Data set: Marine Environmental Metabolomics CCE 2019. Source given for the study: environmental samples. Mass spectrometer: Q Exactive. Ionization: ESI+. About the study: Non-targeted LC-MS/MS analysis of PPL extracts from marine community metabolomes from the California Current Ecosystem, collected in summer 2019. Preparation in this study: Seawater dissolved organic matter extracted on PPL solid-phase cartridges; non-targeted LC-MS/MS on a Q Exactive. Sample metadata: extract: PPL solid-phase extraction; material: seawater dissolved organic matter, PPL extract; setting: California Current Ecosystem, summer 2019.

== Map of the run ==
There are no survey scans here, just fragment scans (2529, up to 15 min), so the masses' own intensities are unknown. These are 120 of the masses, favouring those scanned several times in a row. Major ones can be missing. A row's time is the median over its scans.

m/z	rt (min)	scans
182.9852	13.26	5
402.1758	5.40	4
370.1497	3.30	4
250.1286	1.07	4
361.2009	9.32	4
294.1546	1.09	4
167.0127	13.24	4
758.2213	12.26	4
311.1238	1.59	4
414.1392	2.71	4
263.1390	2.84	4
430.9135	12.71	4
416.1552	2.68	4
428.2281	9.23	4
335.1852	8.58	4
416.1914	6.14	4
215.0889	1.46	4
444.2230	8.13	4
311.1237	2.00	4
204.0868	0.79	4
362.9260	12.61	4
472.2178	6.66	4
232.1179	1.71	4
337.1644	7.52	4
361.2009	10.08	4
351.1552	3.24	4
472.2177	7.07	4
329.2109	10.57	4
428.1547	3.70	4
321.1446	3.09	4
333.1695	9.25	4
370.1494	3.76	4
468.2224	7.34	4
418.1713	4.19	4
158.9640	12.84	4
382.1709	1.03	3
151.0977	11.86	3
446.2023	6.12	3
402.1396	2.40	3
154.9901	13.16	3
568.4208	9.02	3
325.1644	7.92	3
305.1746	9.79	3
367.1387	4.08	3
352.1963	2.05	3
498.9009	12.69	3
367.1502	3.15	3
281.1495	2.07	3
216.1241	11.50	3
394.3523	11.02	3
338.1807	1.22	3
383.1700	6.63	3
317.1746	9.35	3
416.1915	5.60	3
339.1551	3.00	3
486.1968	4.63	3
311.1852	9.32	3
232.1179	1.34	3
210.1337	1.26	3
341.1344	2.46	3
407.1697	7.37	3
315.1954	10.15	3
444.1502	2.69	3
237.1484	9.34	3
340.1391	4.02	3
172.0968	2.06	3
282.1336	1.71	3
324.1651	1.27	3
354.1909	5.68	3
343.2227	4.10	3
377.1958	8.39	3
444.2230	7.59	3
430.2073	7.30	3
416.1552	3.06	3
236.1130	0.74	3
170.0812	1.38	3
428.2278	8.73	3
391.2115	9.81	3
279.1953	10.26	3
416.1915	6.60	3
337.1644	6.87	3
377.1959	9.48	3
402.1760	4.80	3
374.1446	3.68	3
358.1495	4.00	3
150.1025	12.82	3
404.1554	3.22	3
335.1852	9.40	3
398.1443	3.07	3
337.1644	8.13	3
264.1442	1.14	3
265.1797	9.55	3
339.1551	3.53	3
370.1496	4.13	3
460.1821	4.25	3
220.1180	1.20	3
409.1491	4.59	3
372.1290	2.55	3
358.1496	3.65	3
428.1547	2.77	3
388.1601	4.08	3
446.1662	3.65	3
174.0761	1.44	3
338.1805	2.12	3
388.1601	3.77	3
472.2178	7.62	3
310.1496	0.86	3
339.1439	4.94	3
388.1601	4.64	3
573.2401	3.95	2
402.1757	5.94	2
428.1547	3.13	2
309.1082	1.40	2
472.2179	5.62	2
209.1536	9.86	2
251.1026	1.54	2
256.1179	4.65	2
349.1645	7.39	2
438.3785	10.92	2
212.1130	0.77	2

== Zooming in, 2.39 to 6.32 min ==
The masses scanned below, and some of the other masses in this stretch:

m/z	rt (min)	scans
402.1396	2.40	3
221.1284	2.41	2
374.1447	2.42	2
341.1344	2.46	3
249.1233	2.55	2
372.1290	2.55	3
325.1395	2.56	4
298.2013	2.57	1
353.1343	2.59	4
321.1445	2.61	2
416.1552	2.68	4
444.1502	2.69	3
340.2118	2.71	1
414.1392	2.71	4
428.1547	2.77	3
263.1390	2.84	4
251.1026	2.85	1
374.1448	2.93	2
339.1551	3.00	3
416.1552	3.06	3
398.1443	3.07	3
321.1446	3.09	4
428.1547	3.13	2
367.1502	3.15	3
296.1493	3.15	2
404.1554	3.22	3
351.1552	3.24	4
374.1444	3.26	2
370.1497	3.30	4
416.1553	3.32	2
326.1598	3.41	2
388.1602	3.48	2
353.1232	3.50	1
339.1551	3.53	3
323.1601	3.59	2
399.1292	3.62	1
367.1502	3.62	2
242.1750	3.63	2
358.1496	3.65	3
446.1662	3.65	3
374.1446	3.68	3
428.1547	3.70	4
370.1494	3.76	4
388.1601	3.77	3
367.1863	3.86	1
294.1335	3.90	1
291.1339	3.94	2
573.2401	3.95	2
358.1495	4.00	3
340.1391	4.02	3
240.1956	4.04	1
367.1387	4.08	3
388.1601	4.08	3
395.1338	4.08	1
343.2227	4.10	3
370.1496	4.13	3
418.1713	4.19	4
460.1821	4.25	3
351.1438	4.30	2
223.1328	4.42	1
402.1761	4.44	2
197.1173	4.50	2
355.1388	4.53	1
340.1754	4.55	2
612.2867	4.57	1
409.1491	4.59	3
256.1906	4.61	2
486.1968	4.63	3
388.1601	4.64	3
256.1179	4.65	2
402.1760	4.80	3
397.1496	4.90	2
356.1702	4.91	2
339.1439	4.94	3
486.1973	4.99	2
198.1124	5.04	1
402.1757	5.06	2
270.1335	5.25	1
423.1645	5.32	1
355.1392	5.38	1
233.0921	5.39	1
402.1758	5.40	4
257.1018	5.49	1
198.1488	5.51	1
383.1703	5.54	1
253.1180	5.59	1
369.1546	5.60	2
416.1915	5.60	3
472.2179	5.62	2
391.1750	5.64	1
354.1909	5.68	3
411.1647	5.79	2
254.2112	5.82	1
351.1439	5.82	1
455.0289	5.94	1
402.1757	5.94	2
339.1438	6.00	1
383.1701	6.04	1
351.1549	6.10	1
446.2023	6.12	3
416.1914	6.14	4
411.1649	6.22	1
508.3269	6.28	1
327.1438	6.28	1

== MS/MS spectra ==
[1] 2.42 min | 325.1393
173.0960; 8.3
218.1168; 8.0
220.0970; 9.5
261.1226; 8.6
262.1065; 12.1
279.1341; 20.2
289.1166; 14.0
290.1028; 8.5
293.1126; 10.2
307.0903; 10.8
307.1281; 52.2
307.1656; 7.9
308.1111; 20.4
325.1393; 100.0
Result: Neutral losses: H2O + NH3 to 290.1028, CH2O2 to 279.1341. The ion is C15H21N2O6+. A better scan would help confirm this.

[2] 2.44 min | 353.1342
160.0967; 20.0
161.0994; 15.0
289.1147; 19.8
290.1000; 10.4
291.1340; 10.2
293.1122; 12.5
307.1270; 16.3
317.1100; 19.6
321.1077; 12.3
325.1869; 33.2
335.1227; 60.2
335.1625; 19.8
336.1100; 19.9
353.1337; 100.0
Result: Neutral losses: NH3 to 336.1100. Tentative composition C16H21N2O7+. A better scan would help confirm this.

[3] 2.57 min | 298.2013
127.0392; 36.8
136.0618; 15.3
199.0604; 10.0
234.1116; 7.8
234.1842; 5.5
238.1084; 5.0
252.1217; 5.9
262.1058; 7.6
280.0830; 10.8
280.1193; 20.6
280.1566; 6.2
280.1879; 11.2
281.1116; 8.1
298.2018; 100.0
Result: The ion is C16H28NO4+.

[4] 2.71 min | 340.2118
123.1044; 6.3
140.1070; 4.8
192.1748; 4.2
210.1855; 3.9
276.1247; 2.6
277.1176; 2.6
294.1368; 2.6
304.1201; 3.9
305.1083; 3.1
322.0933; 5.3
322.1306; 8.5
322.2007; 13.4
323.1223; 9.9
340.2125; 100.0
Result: Assigned ions: 210.1855 C13H24NO+, 192.1748 C13H22N+, 140.1070 C8H14NO+. Tentative composition C18H30NO5+.

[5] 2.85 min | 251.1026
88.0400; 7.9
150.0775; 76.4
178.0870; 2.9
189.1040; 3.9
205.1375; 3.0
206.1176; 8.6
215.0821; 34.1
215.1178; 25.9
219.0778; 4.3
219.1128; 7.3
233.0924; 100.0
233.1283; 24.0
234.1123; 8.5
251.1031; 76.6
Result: Neutral losses: H2O to 233.0924, 2 H2O to 215.0821. Tentative composition C12H15N2O4+.

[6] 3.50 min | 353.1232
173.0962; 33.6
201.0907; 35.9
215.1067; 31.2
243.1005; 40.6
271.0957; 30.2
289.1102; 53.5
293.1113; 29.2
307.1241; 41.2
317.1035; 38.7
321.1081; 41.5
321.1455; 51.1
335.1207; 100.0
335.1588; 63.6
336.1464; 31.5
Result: Neutral losses: 2 H2O to 317.1035. Tentative composition C17H21O8+. Another ion of the same compound would help confirm this.

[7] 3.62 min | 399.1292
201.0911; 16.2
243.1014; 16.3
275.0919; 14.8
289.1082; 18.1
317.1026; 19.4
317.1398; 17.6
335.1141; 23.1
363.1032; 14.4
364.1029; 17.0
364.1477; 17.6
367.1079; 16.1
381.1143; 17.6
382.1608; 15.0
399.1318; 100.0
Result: Probably not a sample metabolite as such: calcium adduct ion, CaC15H28O8Na+.

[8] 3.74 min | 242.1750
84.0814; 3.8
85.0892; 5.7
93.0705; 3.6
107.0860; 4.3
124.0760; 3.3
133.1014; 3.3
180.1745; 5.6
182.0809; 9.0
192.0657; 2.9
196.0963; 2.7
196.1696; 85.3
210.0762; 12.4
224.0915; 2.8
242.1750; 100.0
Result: Neutral losses: CH2O2 to 196.1696. Fragments: 196.1696 C12H22NO+, 180.1745 C12H22N+, 107.0860 C8H11+, 84.0814 C5H10N+. Likely formula C13H23NO3 ([M+H]+, ion C13H24NO3+).

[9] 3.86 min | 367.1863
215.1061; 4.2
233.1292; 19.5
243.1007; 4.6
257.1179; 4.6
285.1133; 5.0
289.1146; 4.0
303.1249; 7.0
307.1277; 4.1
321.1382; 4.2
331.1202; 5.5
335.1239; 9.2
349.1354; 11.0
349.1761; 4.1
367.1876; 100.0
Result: Neutral losses: H2O to 349.1761. Tentative composition C18H27N2O6+. This spectrum alone may not be enough to confirm it.

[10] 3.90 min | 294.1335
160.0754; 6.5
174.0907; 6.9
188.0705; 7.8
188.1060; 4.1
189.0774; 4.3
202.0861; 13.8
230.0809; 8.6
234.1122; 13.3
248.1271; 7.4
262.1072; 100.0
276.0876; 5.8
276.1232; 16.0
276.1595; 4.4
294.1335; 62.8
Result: Neutral losses: H2O to 276.1232, CH4O to 262.1072, C2H4O2 to 234.1122. Assigned product ions: 276.1232 C15H18NO4+, 230.0809 C13H12NO3+, 202.0861 C12H12NO2+, 188.0705 C11H10NO2+, 160.0754 C10H10NO+. Likely formula C15H19NO5 ([M+H]+, ion C15H20NO5+).

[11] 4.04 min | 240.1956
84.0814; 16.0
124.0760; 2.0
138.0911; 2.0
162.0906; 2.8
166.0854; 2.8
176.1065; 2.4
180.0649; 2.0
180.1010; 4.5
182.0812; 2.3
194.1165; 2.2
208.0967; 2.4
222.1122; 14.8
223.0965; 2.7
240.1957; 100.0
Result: Tentative composition C14H26NO2+. This spectrum alone may not be enough to confirm it.

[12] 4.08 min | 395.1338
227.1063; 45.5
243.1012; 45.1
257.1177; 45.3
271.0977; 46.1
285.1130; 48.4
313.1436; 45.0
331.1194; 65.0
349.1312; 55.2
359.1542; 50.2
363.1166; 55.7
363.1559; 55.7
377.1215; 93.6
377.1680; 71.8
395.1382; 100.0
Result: Neutral losses: CH2O2 + H2O to 331.1194. Assigned product ions: 331.1194 C18H19O6+, 285.1130 C17H17O4+. Likely formula C19H22O9 ([M+H]+, ion C19H23O9+).

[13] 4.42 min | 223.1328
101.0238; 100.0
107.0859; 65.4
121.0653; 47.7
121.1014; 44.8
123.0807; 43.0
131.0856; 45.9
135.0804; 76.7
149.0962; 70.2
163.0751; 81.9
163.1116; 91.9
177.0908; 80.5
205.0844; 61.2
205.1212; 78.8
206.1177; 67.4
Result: Neutral losses: C2H6O to 177.0908, C2H4O2 to 163.1116. Low-mass fragments fit 149.0962 C10H13O+, 131.0856 C10H11+, 121.0653 C8H9O+, 107.0859 C8H11+, 101.0238 C4H5O3+.

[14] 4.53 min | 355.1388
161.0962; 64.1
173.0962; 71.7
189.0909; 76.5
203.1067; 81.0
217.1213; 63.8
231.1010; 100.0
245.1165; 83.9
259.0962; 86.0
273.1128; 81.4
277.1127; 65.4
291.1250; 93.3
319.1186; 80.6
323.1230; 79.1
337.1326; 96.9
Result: Neutral losses: 2 H2O to 319.1186, CH2O2 + H2O to 291.1250. Likely formula C17H22O8 ([M+H]+, ion C17H23O8+).

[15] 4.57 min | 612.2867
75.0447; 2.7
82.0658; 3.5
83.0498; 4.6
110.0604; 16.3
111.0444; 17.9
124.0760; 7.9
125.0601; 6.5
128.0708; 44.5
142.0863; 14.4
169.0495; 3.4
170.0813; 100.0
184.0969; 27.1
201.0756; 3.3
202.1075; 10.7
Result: Assigned ions: 184.0969 C9H14NO3+, 170.0813 C8H12NO3+, 128.0708 C6H10NO2+. Tentative composition C26H46NO15+. Likely class: Organooxygen compounds.

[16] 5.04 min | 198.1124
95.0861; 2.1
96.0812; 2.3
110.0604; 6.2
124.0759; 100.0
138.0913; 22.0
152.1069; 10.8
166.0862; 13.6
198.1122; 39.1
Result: Assigned product ions: 138.0913 C8H12NO+, 124.0759 C7H10NO+. Likely formula C10H15NO3 ([M+H]+, ion C10H16NO3+).

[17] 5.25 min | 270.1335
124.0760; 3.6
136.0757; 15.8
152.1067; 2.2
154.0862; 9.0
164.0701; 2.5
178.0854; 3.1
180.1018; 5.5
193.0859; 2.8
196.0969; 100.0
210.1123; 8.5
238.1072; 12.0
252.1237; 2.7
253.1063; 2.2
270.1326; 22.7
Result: Peaks explained: 238.1072 C12H16NO4+, 196.0969 C10H14NO3+, 154.0862 C8H12NO2+, 136.0757 C8H10NO+. The ion is C13H20NO5+.

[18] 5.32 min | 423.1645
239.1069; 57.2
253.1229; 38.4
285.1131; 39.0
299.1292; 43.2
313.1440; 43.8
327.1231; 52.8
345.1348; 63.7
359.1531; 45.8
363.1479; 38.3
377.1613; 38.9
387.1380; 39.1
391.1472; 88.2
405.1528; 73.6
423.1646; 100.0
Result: Neutral losses: CH2O2 to 377.1613. Assigned ions: 345.1348 C19H21O6+, 327.1231 C19H19O5+, 313.1440 C19H21O4+, 239.1069 C16H15O2+. Tentative composition C21H27O9+.

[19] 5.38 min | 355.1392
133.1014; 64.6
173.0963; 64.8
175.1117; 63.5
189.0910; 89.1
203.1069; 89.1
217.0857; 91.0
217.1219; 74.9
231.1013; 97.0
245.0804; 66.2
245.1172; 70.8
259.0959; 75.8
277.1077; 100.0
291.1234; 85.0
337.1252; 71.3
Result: Fragment formulas: 291.1234 C16H19O5+, 277.1077 C15H17O5+, 245.1172 C15H17O3+, 217.0857 C13H13O3+, 203.1069 C13H15O2+, 189.0910 C12H13O2+. Likely formula C17H22O8 ([M+H]+, ion C17H23O8+).

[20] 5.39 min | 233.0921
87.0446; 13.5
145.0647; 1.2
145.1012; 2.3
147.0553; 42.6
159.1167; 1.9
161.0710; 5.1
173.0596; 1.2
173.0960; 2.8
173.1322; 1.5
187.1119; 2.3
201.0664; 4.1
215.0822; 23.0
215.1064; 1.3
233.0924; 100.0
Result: Assigned product ions: 215.0822 C12H11N2O2+, 201.0664 C11H9N2O2+, 161.0710 C9H9N2O+, 147.0553 C8H7N2O+, 87.0446 C4H7O2+. Likely formula C12H12N2O3 ([M+H]+, ion C12H13N2O3+).

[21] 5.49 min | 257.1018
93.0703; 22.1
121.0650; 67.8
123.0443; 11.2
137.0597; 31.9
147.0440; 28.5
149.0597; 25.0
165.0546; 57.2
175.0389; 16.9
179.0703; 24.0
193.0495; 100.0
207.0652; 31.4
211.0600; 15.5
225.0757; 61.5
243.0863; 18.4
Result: Assigned product ions: 193.0495 C10H9O4+, 121.0650 C8H9O+. Likely formula C12H16O6 ([M+H]+, ion C12H17O6+).

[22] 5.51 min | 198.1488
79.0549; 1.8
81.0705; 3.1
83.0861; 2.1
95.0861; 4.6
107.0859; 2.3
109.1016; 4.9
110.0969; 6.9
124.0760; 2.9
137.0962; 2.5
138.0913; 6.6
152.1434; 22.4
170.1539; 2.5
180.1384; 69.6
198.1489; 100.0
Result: Peaks explained: 180.1384 C11H18NO+, 152.1434 C10H18N+, 138.0913 C8H12NO+, 110.0969 C7H12N+, 109.1016 C8H13+, 95.0861 C7H11+. The ion is C11H20NO2+.

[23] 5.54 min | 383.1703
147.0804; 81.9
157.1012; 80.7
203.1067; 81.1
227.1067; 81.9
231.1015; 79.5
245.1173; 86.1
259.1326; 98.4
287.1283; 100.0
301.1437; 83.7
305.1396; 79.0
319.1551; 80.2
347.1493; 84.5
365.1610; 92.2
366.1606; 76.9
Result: Fragment formulas: 365.1610 C19H25O7+, 347.1493 C19H23O6+, 301.1437 C18H21O4+, 287.1283 C17H19O4+, 245.1173 C15H17O3+, 147.0804 C10H11O+. Likely formula C19H26O8 ([M+H]+, ion C19H27O8+).

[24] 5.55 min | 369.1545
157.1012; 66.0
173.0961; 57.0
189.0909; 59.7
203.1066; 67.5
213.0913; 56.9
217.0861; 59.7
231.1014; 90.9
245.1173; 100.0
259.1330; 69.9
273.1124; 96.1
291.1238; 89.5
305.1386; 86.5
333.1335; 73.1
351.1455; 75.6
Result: Neutral losses: H2O to 351.1455, 2 H2O to 333.1335, CH2O2 + H2O to 305.1386, C6H12O6 to 189.0909. Assigned product ions: 273.1124 C16H17O4+, 245.1173 C15H17O3+, 231.1014 C14H15O3+. Likely formula C18H24O8 ([M+H]+, ion C18H25O8+).

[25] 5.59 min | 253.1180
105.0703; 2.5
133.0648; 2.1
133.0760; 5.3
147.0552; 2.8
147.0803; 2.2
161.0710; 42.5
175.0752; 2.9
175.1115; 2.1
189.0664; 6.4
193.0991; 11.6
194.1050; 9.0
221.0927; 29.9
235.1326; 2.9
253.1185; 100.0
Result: Assigned product ions: 221.0927 C11H13N2O3+, 189.0664 C10H9N2O2+, 161.0710 C9H9N2O+. Likely formula C12H16N2O4 ([M+H]+, ion C12H17N2O4+).
Structure candidates for C12H16N2O4 [M+H]+, most likely first: methyl 3-[5-(3-methoxy-3-oxopropyl)pyrazin-2-yl]propanoate, COC(=O)CCc1cnc(CCC(=O)OC)cn1 0.11; not listed 0.89

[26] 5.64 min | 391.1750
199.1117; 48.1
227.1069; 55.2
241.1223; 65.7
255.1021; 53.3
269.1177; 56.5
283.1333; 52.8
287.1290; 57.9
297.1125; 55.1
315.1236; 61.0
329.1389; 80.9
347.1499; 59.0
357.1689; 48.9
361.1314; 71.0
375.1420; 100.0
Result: Fragments: 347.1499 C19H23O6+, 329.1389 C19H21O5+, 315.1236 C18H19O5+, 287.1290 C17H19O4+, 269.1177 C17H17O3+, 241.1223 C16H17O2+. Tentative composition C21H27O7+.

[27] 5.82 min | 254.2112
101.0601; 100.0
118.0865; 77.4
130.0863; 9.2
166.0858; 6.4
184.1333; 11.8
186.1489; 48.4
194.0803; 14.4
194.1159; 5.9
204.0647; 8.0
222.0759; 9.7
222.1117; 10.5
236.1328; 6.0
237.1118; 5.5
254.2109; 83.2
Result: The ion is C15H28NO2+.

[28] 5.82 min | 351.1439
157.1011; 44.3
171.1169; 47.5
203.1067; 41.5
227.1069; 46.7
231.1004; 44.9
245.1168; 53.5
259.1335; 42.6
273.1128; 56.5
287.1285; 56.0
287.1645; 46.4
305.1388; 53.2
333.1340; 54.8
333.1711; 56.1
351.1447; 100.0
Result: Likely formula C18H22O7 ([M+H]+, ion C18H23O7+).

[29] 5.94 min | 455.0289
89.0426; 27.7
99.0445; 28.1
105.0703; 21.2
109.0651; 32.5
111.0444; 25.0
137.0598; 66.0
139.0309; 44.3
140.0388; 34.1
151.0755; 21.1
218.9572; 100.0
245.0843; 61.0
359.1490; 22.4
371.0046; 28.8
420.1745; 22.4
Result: Low-mass fragments fit 111.0444 C6H7O2+, 109.0651 C7H9O+, 105.0703 C8H9+, 99.0445 C5H7O2+.

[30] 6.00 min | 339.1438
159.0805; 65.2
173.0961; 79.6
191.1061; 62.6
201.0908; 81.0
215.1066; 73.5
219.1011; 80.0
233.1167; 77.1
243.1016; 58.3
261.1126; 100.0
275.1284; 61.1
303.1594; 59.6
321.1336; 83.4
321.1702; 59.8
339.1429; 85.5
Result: Peaks explained: 321.1336 C17H21O6+, 261.1126 C15H17O4+, 215.1066 C14H15O2+, 201.0908 C13H13O2+. Likely formula C17H22O7 ([M+H]+, ion C17H23O7+).

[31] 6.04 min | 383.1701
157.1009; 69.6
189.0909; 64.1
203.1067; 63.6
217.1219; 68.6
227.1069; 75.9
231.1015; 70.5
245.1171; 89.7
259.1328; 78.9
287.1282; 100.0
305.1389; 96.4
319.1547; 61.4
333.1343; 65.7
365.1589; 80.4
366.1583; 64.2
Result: Fragment formulas: 333.1343 C18H21O6+, 305.1389 C17H21O5+, 287.1282 C17H19O4+, 259.1328 C16H19O3+, 245.1171 C15H17O3+, 231.1015 C14H15O3+. Likely formula C19H26O8 ([M+H]+, ion C19H27O8+).

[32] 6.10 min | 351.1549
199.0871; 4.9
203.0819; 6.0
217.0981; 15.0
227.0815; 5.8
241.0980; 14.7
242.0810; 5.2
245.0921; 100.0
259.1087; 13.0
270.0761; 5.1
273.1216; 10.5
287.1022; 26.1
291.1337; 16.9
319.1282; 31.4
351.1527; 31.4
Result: Peaks explained: 291.1337 C15H19N2O4+, 259.1087 C14H15N2O3+, 245.0921 C13H13N2O3+, 241.0980 C14H13N2O2+, 217.0981 C12H13N2O2+, 203.0819 C11H11N2O2+. The ion is C17H23N2O6+.

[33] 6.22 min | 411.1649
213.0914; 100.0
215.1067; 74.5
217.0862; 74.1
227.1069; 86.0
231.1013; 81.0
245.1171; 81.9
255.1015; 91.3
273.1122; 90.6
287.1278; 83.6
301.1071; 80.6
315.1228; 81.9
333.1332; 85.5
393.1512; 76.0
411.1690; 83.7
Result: Assigned product ions: 273.1122 C16H17O4+, 213.0914 C14H13O2+. Likely formula C20H26O9 ([M+H]+, ion C20H27O9+).

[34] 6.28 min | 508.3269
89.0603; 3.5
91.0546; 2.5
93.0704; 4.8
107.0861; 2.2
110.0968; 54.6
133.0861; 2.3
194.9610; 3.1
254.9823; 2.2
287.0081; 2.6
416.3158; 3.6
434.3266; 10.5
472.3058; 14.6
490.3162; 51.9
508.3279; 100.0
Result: Assigned product ions: 490.3162 C28H44NO6+, 472.3058 C28H42NO5+, 434.3266 C26H44NO4+, 110.0968 C7H12N+. The ion is C28H46NO7+.

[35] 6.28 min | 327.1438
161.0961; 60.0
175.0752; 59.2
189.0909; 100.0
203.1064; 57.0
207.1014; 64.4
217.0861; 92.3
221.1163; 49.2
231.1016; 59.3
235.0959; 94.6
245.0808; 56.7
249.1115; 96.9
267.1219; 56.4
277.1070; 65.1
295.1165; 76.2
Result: Assigned product ions: 277.1070 C15H17O5+, 217.0861 C13H13O3+, 207.1014 C12H15O3+, 189.0909 C12H13O2+. Likely formula C16H22O7 ([M+H]+, ion C16H23O7+).

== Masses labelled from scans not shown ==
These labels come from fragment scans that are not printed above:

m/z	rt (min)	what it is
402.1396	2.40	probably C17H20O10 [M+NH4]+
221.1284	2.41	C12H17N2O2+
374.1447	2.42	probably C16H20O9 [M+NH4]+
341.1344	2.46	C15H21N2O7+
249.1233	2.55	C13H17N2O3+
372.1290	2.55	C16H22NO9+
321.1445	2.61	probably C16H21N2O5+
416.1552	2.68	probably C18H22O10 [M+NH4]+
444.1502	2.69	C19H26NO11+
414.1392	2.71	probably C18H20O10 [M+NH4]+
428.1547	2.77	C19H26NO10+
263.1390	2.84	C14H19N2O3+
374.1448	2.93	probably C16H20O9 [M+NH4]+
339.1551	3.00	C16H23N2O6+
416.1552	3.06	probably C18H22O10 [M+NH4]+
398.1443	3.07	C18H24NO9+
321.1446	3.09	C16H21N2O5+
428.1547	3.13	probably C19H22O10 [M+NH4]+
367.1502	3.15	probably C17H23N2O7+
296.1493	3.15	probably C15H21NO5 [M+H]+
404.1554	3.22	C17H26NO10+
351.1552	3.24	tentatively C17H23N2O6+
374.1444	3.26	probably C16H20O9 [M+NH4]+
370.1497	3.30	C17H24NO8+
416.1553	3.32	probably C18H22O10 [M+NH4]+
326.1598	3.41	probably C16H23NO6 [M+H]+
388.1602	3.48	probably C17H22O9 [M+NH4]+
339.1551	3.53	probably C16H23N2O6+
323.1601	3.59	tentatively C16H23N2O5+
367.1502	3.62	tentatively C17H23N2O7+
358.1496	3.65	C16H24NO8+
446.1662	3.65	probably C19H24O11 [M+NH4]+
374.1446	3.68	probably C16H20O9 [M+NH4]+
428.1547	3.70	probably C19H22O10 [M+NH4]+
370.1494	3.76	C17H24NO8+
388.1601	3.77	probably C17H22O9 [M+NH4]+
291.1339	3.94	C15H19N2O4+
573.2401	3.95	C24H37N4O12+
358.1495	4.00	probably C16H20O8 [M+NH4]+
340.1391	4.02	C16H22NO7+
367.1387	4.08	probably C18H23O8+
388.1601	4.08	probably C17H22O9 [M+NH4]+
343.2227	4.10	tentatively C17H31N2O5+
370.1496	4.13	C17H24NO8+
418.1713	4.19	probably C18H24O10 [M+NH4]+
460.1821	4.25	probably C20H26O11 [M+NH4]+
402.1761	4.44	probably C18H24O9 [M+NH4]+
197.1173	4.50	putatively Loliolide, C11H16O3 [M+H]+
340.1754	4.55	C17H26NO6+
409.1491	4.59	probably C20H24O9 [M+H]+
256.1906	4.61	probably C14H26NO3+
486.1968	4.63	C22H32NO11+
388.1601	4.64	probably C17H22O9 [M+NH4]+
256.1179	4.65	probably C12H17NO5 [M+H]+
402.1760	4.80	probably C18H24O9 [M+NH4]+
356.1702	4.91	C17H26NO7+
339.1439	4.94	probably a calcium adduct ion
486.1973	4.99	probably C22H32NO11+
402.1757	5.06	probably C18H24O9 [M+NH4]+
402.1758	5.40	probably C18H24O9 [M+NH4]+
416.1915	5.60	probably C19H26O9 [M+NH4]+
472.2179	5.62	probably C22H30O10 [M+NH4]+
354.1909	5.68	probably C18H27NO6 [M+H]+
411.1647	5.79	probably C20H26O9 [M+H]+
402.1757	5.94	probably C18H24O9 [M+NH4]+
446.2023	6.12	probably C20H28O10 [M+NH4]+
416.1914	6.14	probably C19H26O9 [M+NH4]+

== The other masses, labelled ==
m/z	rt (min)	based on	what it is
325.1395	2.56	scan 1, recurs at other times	probably C15H21N2O6+ (perhaps background, or a peak's tail)
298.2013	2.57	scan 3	probably C16H28NO4+
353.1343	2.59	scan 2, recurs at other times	tentatively C16H21N2O7+ (perhaps background, or a peak's tail)
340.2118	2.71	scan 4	tentatively C18H30NO5+
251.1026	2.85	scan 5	tentatively C12H15N2O4+
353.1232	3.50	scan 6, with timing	probably [M+H-H2O]+ of the molecule that gives 388.1602 (C17H22O9)
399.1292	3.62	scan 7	probably a calcium adduct ion
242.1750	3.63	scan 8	probably C13H23NO3 [M+H]+
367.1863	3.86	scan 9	tentatively C18H27N2O6+
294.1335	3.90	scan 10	probably C15H19NO5 [M+H]+
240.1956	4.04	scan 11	tentatively C14H26NO2+
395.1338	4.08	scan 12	probably C19H22O9 [M+H]+
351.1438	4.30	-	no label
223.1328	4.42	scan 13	no label
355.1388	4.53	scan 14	probably C17H22O8 [M+H]+
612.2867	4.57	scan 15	tentatively C26H46NO15+
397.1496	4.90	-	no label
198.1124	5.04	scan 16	probably C10H15NO3 [M+H]+
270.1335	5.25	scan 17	C13H20NO5+
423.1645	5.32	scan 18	tentatively C21H27O9+
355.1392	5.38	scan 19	probably C17H22O8 [M+H]+
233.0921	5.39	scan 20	probably C12H12N2O3 [M+H]+
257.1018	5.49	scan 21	probably C12H16O6 [M+H]+
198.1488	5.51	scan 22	C11H20NO2+
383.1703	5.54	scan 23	probably C19H26O8 [M+H]+
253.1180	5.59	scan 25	probably C12H16N2O4 [M+H]+
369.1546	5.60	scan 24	probably C18H24O8 [M+H]+
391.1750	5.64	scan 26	tentatively C21H27O7+
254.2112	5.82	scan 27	C15H28NO2+
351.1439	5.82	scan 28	probably C18H22O7 [M+H]+
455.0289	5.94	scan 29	no label
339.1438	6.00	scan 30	probably C17H22O7 [M+H]+
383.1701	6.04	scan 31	probably C19H26O8 [M+H]+
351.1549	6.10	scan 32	C17H23N2O6+
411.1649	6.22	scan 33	probably C20H26O9 [M+H]+
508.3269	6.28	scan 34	C28H46NO7+
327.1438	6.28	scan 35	probably C16H22O7 [M+H]+

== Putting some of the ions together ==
- At 3.48 min, 2 masses probably come from one molecule, C17H22O9: 388.1602 [M+NH4]+ and 353.1232 [M+H-H2O]+.